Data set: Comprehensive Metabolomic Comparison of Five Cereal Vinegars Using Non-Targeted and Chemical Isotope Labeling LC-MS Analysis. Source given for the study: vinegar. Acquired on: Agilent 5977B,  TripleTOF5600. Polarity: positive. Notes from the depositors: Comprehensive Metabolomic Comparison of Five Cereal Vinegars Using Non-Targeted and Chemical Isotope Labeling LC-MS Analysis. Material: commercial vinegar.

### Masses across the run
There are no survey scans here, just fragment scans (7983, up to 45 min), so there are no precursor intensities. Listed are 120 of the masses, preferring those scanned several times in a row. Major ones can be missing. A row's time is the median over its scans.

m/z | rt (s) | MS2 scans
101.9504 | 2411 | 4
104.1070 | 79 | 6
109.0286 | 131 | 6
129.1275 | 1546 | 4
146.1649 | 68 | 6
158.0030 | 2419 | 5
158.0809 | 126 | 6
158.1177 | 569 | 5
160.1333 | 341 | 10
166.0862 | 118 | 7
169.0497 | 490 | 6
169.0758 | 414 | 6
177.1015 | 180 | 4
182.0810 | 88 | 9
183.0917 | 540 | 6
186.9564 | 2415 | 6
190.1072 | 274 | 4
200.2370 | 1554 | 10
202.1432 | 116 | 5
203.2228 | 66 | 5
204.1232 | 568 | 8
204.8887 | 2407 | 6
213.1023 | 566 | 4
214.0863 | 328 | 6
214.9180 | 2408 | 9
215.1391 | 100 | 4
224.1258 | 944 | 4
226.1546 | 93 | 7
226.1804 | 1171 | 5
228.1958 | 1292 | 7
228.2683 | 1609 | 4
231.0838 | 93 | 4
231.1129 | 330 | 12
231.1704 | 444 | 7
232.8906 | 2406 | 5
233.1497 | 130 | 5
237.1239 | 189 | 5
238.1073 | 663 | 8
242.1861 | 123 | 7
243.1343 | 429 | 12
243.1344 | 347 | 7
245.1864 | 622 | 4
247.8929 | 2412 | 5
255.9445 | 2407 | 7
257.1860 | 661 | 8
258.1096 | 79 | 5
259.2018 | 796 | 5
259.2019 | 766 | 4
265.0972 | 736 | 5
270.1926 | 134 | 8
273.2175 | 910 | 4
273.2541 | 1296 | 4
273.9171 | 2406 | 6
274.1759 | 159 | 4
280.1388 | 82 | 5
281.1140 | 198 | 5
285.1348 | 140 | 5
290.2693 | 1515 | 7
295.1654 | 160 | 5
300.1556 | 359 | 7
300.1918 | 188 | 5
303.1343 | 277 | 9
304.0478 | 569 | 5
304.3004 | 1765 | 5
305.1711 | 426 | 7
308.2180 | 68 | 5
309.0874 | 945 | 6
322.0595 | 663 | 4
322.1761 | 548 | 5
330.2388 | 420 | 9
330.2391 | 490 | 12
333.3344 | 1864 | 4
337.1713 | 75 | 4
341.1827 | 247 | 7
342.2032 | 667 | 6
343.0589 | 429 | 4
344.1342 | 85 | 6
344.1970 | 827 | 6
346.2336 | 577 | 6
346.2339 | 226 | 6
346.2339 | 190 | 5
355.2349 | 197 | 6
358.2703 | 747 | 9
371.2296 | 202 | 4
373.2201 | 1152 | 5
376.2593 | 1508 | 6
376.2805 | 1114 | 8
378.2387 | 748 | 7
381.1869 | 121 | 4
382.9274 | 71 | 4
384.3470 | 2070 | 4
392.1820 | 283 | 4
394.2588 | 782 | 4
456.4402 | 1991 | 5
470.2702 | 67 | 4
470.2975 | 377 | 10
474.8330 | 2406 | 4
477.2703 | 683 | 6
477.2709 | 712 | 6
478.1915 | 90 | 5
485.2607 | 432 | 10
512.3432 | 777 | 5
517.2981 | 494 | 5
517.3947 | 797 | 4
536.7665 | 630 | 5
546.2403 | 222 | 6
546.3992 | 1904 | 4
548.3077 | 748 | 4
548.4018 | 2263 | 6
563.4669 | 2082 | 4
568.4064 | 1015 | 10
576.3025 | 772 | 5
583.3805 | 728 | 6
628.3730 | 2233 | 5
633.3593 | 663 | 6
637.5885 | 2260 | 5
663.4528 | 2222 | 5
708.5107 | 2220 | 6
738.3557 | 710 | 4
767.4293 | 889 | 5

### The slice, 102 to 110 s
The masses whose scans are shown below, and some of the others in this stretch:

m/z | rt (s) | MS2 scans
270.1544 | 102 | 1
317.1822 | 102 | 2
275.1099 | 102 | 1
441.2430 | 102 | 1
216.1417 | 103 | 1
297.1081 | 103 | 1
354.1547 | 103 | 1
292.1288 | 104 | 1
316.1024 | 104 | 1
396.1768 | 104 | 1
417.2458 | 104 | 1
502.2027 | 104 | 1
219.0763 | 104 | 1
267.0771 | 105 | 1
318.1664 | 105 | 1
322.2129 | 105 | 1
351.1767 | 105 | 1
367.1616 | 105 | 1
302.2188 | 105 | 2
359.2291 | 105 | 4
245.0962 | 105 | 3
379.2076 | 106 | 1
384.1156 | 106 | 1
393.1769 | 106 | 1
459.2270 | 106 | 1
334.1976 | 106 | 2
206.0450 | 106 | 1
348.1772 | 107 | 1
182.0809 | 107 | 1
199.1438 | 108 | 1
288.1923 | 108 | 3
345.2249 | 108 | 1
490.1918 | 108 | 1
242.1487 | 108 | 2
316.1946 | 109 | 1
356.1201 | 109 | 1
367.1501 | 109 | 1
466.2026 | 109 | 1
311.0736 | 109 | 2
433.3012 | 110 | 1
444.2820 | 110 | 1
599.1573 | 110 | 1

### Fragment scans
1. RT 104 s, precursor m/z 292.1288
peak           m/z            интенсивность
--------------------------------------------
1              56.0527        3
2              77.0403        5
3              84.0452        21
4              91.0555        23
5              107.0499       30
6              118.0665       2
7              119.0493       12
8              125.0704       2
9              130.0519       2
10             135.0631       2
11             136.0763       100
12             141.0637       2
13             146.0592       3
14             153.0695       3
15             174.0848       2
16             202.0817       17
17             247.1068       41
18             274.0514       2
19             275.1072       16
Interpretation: Best ion formula, uncertain: C14H18N3O4+. Confidence 0.76.
Fragment ions:
  84.0452 C4H6NO+
  91.0555 C7H7+
  107.0499 C7H7O+
  119.0493 C8H7O+
  136.0763 C8H10NO+
  202.0817 C7H12N3O4+ (C7H6 lost)
  247.1068 C13H15N2O3+ (CH3NO lost)

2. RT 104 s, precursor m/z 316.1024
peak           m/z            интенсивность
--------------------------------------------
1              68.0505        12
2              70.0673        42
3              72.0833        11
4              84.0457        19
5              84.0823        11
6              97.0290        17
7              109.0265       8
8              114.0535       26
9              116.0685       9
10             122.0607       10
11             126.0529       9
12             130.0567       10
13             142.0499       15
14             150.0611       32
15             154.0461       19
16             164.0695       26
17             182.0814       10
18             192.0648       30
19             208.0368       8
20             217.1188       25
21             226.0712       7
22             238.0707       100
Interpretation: The ion is C13H18NO8+. Confidence 0.98.
Fragment ions:
  68.0505 C4H6N+
  84.0457 C4H6NO+
  97.0290 C5H5O2+
  122.0607 C7H8NO+
  142.0499 C6H8NO3+
  182.0814 C9H12NO3+
  192.0648 C10H10NO3+
  226.0712 C10H12NO5+ (C3H6O3 lost)
  238.0707 C11H12NO5+ (C2H6O3 lost)

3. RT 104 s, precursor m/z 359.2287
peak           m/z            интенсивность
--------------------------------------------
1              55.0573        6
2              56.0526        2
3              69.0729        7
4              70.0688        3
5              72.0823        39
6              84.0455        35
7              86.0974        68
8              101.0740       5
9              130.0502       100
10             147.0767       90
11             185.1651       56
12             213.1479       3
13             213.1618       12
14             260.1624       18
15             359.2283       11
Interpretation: C16H31N4O5+; most likely C16H30N4O5 as [M+H]+. No structure assigned. Confidence 1.00.
Fragment ions:
  84.0455 C4H6NO+
  86.0974 C5H12N+
  130.0502 C5H8NO3+
  147.0767 C5H11N2O3+
  185.1651 C10H21N2O+
  359.2283 C16H31N4O5+ precursor
Ranked candidates for C16H30N4O5 [M+H]+:
  Val-Leu-Gln, CC(C)CC(NC(=O)C(N)C(C)C)C(=O)NC(CCC(N)=O)C(=O)O (21%)
  Val-Ile-Gln, CCC(C)C(NC(=O)C(N)C(C)C)C(=O)NC(CCC(N)=O)C(=O)O (12%)
  none of these (67%)

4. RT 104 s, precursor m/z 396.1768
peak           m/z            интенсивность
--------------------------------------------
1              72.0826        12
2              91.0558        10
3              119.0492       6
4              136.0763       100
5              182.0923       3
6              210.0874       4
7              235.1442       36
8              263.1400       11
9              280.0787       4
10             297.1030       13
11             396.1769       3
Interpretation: C18H26N3O7+; most likely C18H25N3O7 as [M+H]+. No structure assigned. Confidence 0.99.
Fragment ions:
  119.0492 C8H7O+
  136.0763 C8H10NO+
  235.1442 C13H19N2O2+
  263.1400 C14H19N2O3+
  396.1769 C18H26N3O7+ precursor
Ranked candidates for C18H25N3O7 [M+H]+:
  Tyr-Val-Asp, CC(C)C(NC(=O)C(N)Cc1ccc(O)cc1)C(=O)NC(CC(=O)O)C(=O)O (44%)
  none of these (56%)

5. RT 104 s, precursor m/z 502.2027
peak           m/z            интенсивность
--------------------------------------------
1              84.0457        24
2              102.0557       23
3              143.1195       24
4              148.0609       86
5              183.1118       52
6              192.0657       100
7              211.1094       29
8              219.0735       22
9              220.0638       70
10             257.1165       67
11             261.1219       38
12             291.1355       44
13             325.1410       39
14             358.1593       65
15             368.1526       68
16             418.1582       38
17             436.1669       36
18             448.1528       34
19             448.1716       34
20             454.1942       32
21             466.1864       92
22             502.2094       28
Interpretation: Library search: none. No confident formula. Precursor loses 3 H2O to 448.1716. Low-mass fragments fit 102.0557 C4H8NO2+, 84.0457 C4H6NO+. Possible markers: 84.0457 (glutamate or glutamine fragment).

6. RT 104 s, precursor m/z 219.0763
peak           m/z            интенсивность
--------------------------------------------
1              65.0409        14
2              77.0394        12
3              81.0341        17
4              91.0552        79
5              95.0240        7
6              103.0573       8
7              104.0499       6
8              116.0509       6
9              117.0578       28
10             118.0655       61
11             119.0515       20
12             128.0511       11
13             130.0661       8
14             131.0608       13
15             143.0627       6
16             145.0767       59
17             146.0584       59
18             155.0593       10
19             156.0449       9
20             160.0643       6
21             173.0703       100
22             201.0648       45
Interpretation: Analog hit: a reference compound | O=C(O)c1ccc(O)c2ncccc12 | [M+H]+ | delta +29.0265 | +CH3N. (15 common, 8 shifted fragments) Ion C11H11N2O3+, neutral C11H10N2O3. The formula is firmer than the structure.
Fragment ions:
  77.0394 C6H5+
  91.0552 C7H7+
  104.0499 C7H6N+
  117.0578 C8H7N+•
  118.0655 C8H8N+
  130.0661 C9H8N+ (C2H3NO3 lost)
  131.0608 C8H7N2+ (C3H4O3 lost)
  145.0767 C9H9N2+ (C2H2O3 lost)
  173.0703 C10H9N2O+ (CH2O2 lost)
  201.0648 C11H9N2O2+ (H2O lost)

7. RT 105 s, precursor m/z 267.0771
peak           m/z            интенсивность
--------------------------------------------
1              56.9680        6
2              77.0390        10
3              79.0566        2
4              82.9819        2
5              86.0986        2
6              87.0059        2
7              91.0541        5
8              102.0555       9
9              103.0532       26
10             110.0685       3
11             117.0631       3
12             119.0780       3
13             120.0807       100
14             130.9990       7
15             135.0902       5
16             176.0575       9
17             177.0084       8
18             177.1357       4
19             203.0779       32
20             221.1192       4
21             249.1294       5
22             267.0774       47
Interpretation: C10H16N2NaO3S+; most likely C10H16N2O3S as [M+Na]+. No structure assigned. This ion alone may not settle the call. Confidence 0.90.
Fragment ions:
  77.0390 C6H5+
  91.0541 C7H7+
  102.0555 C4H8NO2+
  120.0807 C8H10N+
  135.0902 C6H12N2Na+
  177.0084 C6H6N2NaOS+ (C4H10O2 lost)
  267.0774 C10H16N2NaO3S+ precursor

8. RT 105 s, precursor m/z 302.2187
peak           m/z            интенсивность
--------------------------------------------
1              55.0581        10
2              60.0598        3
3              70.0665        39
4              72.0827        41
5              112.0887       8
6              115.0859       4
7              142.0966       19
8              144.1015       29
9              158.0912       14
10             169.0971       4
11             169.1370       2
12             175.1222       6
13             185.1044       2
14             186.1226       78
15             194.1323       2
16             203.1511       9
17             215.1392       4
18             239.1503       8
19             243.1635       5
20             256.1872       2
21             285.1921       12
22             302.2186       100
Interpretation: The ion is C13H28N5O3+.

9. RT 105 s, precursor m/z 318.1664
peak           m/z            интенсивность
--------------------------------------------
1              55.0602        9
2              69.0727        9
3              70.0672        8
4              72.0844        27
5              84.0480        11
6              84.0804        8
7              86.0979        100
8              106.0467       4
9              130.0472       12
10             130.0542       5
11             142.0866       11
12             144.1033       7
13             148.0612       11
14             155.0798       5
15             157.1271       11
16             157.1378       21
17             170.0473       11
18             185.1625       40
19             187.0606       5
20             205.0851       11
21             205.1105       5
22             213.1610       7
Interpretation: The ion is C13H24N3O6+. A better scan would help confirm this.

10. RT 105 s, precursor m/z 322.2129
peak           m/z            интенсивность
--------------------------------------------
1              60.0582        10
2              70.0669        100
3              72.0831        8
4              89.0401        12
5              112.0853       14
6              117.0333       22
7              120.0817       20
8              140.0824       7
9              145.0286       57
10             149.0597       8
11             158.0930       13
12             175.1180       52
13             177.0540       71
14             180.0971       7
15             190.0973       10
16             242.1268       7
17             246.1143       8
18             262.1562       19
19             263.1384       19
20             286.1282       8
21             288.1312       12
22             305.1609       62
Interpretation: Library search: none. No confident formula. Low-mass fragments fit 120.0817 C8H10N+. Possible markers: 120.0817 (phenylalanine immonium).

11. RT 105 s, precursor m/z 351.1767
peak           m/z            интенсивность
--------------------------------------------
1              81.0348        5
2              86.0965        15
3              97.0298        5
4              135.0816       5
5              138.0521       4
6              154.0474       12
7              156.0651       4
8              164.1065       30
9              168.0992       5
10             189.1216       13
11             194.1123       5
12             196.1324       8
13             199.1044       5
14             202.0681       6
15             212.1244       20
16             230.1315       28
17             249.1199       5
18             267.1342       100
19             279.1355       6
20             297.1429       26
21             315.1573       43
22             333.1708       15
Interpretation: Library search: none. No confident formula. Precursor loses 2 H2O to 315.1573. Low-mass fragments fit 135.0816 C9H11O+, 86.0965 C5H12N+, 81.0348 C5H5O+. Possible markers: 86.0965 (leucine or isoleucine immonium).

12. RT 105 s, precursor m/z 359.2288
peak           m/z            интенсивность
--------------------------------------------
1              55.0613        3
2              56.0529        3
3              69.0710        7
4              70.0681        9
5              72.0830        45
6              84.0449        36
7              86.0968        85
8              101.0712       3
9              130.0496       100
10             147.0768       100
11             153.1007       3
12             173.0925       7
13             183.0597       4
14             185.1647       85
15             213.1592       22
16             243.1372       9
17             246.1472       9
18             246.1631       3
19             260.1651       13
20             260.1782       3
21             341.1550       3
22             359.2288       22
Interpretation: C16H31N4O5+; most likely C16H30N4O5 as [M+H]+. No structure assigned. Confidence 0.99.
Fragment ions:
  69.0710 C5H9+
  84.0449 C4H6NO+
  86.0968 C5H12N+
  130.0496 C5H8NO3+
  147.0768 C5H11N2O3+
  173.0925 C7H13N2O3+
  185.1647 C10H21N2O+
  213.1592 C11H21N2O2+
  260.1651 C14H20N4O+•
  359.2288 C16H31N4O5+ precursor
Ranked candidates for C16H30N4O5 [M+H]+:
  Val-Leu-Gln, CC(C)CC(NC(=O)C(N)C(C)C)C(=O)NC(CCC(N)=O)C(=O)O (21%)
  Val-Ile-Gln, CCC(C)C(NC(=O)C(N)C(C)C)C(=O)NC(CCC(N)=O)C(=O)O (12%)
  none of these (67%)

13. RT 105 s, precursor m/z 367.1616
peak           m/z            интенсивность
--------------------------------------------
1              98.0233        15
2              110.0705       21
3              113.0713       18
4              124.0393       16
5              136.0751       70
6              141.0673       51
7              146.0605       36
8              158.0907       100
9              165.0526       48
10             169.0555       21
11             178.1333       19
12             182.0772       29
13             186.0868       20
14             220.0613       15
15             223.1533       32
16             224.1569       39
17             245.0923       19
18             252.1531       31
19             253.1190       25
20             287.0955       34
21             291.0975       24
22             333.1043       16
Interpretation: C16H23N4O6+; most likely C16H22N4O6 as [M+H]+. No structure assigned. Confidence 0.93.
Fragment ions:
  98.0233 C4H4NO2+
  110.0705 C5H8N3+
  113.0713 C5H9N2O+
  124.0393 C6H6NO2+
  136.0751 C8H10NO+
  141.0673 C6H9N2O2+
  146.0605 C9H8NO+
  165.0526 C7H7N3O2+•
  178.1333 C10H16N3+
  182.0772 C4H12N3O5+
  186.0868 C7H12N3O3+
  220.0613 C11H10NO4+
  245.0923 C13H13N2O3+
  253.1190 C12H17N2O4+
  291.0975 C14H15N2O5+ (C2H8N2O lost)
Ranked candidates for C16H22N4O6 [M+H]+:
  Asn-Ala-Tyr, CC(NC(=O)C(N)CC(N)=O)C(=O)NC(Cc1ccc(O)cc1)C(=O)O (47%)
  none of these (53%)

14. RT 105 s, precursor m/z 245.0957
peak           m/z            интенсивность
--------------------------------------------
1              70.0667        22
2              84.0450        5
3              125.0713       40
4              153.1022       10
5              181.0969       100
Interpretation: Appears at about the same time as scan 7, and together they fit one molecule, C10H16N2O3S, as [M+Na]+ there and [M+H]+ here. The ion is then C10H17N2O3S+.
Fragment ions:
  84.0450 C4H6NO+
  125.0713 C6H9N2O+
  153.1022 C8H13N2O+ (C2H4O2S lost)
  181.0969 C9H13N2O2+ (CH4OS lost)
Ranked candidates for C10H16N2O3S [M+H]+:
  Cyclo(L-Pro-OMet), C[S+]([O-])CCC1NC(=O)C2CCCN2C1=O (49%)
  none of these (51%)

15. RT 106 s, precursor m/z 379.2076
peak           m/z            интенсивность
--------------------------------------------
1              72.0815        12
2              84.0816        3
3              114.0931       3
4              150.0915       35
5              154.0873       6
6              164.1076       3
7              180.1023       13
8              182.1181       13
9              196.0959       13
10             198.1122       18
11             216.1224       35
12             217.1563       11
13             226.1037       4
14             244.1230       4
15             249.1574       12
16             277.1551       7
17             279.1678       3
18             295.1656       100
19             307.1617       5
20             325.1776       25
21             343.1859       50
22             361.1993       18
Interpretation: C16H31N2O8+; most likely C16H30N2O8 as [M+H]+. No structure assigned. Confidence 0.97.
Fragment ions:
  72.0815 C4H10N+
  150.0915 C9H12NO+
  154.0873 C8H12NO2+
  180.1023 C10H14NO2+
  182.1181 C10H16NO2+
  196.0959 C10H14NO3+
  198.1122 C10H16NO3+
  216.1224 C10H18NO4+
  217.1563 C10H21N2O3+
  277.1551 C15H21N2O3+
  295.1656 C15H23N2O4+
  325.1776 C16H25N2O5+ (3 H2O lost)
  343.1859 C16H27N2O6+ (2 H2O lost)
  361.1993 C16H29N2O7+ (H2O lost)
Ranked candidates for C16H30N2O8 [M+H]+:
  CC(C)C(NC(=O)C(NCC(=O)C(O)C(O)C(O)CO)C(C)C)C(=O)O (in silico) (15%)
  CC(C)C(NC(=O)C(NCC1(O)OCC(O)C(O)C1O)C(C)C)C(=O)O (in silico) (4%)
  none of these (81%)

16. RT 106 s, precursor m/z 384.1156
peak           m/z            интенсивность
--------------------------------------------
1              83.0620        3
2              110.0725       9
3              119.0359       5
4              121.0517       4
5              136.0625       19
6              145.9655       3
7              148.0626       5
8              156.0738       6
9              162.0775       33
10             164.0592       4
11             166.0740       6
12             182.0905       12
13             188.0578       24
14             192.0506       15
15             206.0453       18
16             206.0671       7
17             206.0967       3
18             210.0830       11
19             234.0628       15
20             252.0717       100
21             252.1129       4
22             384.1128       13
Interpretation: [M+H]+ of C14H17N5O8. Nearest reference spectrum S-N6-succinyladenosine, O=C(O)CC(Nc1ncnc2c1ncn2C1OC(CO)C(O)C1O)C(=O)O; the fit is partial, so an isomer is as likely.
Fragment ions:
  119.0359 C5H3N4+
  121.0517 C5H5N4+
  136.0625 C5H6N5+
  148.0626 C6H6N5+
  188.0578 C8H6N5O+
  384.1128 C14H18N5O8+ precursor

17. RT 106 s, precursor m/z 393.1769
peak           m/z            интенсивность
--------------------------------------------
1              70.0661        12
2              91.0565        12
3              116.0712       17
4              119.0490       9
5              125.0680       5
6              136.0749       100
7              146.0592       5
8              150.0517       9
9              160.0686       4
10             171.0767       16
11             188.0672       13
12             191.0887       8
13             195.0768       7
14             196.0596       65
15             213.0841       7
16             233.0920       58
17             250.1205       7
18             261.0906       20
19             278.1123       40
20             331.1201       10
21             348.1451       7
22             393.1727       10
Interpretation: C18H25N4O6+; most likely C18H24N4O6 as [M+H]+. No structure assigned. Confidence 0.94.
Fragment ions:
  70.0661 C4H8N+
  116.0712 C5H10NO2+
  119.0490 C8H7O+
  150.0517 C3H8N3O4+
  171.0767 C7H11N2O3+
  188.0672 C6H10N3O4+
  195.0768 C9H11N2O3+
  213.0841 C4H13N4O6+
  233.0920 C12H13N2O3+
  261.0906 C16H11N3O+•
  278.1123 C13H16N3O4+
Ranked candidates for C18H24N4O6 [M+H]+:
  Tyr-Asn-Pro, NC(=O)CC(NC(=O)C(N)Cc1ccc(O)cc1)C(=O)N1CCCC1C(=O)O (50%)
  none of these (50%)

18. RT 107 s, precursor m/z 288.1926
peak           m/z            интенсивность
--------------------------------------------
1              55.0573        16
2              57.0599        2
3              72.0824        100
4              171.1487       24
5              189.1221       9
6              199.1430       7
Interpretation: Best ion formula, uncertain: C13H26N3O4+. A better scan would help confirm this. Some main peaks are unassigned, so the spectrum may be mixed.

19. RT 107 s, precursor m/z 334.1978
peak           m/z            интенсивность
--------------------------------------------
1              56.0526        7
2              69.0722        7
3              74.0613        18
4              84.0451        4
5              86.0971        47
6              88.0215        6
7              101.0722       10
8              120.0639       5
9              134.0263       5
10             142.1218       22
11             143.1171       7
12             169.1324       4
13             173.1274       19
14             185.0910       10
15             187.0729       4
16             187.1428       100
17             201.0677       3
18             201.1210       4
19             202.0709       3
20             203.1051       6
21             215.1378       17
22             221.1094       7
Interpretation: The ion is C14H28N3O6+. A better scan would help confirm this.

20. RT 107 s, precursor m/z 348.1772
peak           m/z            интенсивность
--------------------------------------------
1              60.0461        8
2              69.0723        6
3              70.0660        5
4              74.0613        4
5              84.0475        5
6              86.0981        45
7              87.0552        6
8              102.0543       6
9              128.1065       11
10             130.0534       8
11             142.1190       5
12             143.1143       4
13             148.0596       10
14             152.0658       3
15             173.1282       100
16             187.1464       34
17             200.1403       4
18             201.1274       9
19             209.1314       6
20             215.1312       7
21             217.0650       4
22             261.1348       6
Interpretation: C14H26N3O7+; most likely C14H25N3O7 as [M+H]+. No structure assigned. Confidence 0.95. Likely class: Polypeptides.
Fragment ions:
  70.0660 C4H8N+
  87.0552 C3H7N2O+
  102.0543 C4H8NO2+
  128.1065 C7H14NO+
  148.0596 C5H10NO4+
  173.1282 C8H17N2O2+
  200.1403 C9H18N3O2+
  261.1348 C12H21O6+ (C2H5N3O lost)
Ranked candidates for C14H25N3O7 [M+H]+:
  Leu-Ser-Glu, CC(C)CC(N)C(=O)NC(CO)C(=O)NC(CCC(=O)O)C(=O)O (17%)
  none of these (83%)

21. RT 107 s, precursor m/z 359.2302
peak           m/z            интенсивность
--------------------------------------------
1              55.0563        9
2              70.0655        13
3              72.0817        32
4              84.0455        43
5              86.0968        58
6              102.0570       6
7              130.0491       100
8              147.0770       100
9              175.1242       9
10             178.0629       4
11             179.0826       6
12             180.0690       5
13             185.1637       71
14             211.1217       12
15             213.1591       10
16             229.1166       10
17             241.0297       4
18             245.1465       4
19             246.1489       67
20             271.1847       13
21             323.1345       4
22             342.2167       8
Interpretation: C16H31N4O5+; most likely C16H30N4O5 as [M+H]+. No structure assigned. Confidence 0.95.
Fragment ions:
  70.0655 C4H8N+
  72.0817 C4H10N+
  84.0455 C4H6NO+
  86.0968 C5H12N+
  147.0770 C5H11N2O3+
  175.1242 C11H15N2+
  179.0826 C9H11N2O2+
  211.1217 C11H17NO3+•
  213.1591 C11H21N2O2+
  246.1489 C15H20NO2+
Ranked candidates for C16H30N4O5 [M+H]+:
  Val-Leu-Gln, CC(C)CC(NC(=O)C(N)C(C)C)C(=O)NC(CCC(N)=O)C(=O)O (21%)
  Val-Ile-Gln, CCC(C)C(NC(=O)C(N)C(C)C)C(=O)NC(CCC(N)=O)C(=O)O (12%)
  none of these (67%)

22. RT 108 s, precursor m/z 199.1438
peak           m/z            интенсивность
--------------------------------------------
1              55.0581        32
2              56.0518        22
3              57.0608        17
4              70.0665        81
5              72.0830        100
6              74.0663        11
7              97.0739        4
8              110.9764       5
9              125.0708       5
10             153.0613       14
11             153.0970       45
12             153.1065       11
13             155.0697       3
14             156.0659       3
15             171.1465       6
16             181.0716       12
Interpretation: Best ion formula, uncertain: C10H19N2O2+. A better scan would help confirm this. Some main peaks are unassigned, so the spectrum may be mixed.

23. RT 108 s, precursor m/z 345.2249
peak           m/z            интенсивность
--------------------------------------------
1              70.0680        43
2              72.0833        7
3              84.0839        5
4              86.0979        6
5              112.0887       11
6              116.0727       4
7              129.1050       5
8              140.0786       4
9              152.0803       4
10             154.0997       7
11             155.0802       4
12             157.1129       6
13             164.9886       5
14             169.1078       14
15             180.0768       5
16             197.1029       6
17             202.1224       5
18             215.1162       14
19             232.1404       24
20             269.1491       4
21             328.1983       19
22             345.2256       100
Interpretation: C14H29N6O4+; most likely C14H28N6O4 as [M+H]+. No structure assigned. Confidence 0.95.
Fragment ions:
  169.1078 C7H13N4O+
  180.0768 C8H10N3O2+
  197.1029 C8H13N4O2+
  232.1404 C8H18N5O3+
  328.1983 C14H26N5O4+ (NH3 lost)
  345.2256 C14H29N6O4+ precursor
Ranked candidates for C14H28N6O4 [M+H]+:
  Arg-Gly-Ile, CCC(C)C(NC(=O)CNC(=O)C(N)CCCN=C(N)N)C(=O)O (7%)
  Arg-Gly-Leu, CC(C)CC(NC(=O)CNC(=O)C(N)CCCN=C(N)N)C(=O)O (3%)
  none of these (90%)

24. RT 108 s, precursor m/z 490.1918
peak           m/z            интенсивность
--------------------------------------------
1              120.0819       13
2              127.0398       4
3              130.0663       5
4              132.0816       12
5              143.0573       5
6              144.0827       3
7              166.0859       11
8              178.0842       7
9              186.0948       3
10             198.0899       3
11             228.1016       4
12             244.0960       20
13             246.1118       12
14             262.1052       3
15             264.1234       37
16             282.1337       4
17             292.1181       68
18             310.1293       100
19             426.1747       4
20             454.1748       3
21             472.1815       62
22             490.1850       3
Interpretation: C21H32NO12+; most likely C21H31NO12 as [M+H]+. No structure assigned. Confidence 0.96.
Fragment ions:
  120.0819 C8H10N+
  130.0663 C9H8N+
  132.0816 C9H10N+
  166.0859 C9H12NO2+
  244.0960 C14H14NO3+
  246.1118 C14H16NO3+
  264.1234 C14H18NO4+
  292.1181 C15H18NO5+
  310.1293 C15H20NO6+
  426.1747 C20H28NO9+ (CH2O2 + H2O lost)
  472.1815 C21H30NO11+ (H2O lost)
Ranked candidates for C21H31NO12 [M+H]+:
  O=C(O)C(Cc1ccccc1)NCC1(O)OCC(O)C(OC2OC(CO)C(O)C(O)C2O)C1O (24%)
  O=C(O)C(Cc1ccccc1)NCC1(O)OC(CO)C(OC2OC(CO)C(O)C(O)C2O)C1O (in silico) (6%)
  none of these (70%)

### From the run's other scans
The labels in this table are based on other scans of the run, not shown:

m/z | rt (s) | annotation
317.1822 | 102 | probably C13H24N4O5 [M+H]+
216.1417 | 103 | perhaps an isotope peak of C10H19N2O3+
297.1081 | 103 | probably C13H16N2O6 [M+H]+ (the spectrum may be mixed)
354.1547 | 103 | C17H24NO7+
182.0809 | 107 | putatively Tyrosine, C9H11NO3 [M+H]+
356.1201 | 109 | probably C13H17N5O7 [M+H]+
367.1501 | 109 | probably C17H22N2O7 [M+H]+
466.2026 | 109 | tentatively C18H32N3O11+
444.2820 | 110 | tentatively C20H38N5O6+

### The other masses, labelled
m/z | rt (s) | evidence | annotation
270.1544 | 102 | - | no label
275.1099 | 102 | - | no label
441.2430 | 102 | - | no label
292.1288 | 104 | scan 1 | tentatively C14H18N3O4+
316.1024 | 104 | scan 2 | C13H18NO8+
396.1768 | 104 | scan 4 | probably C18H25N3O7 [M+H]+
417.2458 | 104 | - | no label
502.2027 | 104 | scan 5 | no label
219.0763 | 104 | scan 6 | probably C11H10N2O3 [M+H]+
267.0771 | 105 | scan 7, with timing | probably [M+Na]+ of the molecule that gives 245.0962 (C10H16N2O3S)
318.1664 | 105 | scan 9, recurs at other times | probably C13H24N3O6+ (perhaps background, or a peak's tail)
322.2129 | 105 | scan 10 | no label
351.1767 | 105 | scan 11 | no label
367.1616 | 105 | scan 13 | probably C16H22N4O6 [M+H]+
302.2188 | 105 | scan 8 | probably C13H28N5O3+
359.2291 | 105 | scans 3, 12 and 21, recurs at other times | probably C16H30N4O5 [M+H]+ (perhaps background, or a peak's tail)
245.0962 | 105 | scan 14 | probably C10H16N2O3S [M+H]+
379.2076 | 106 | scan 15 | probably C16H30N2O8 [M+H]+
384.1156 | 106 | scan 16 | tentatively S-N6-succinyladenosine or an isomer, C14H17N5O8 [M+H]+
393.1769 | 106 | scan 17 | probably C18H24N4O6 [M+H]+
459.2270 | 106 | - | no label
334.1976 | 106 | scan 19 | probably C14H28N3O6+
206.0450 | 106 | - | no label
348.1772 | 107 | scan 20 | probably C14H25N3O7 [M+H]+
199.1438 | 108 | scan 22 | tentatively C10H19N2O2+ (the spectrum may be mixed)
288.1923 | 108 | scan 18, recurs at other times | tentatively C13H26N3O4+ (the spectrum may be mixed) (perhaps background, or a peak's tail)
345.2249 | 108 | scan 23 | probably C14H28N6O4 [M+H]+
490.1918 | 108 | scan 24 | probably C21H31NO12 [M+H]+
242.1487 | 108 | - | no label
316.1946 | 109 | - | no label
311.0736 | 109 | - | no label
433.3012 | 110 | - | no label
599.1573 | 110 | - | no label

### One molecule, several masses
- At 105 s, 2 masses probably come from one molecule, C10H16N2O3S: 245.0962 [M+H]+ and 267.0771 [M+Na]+.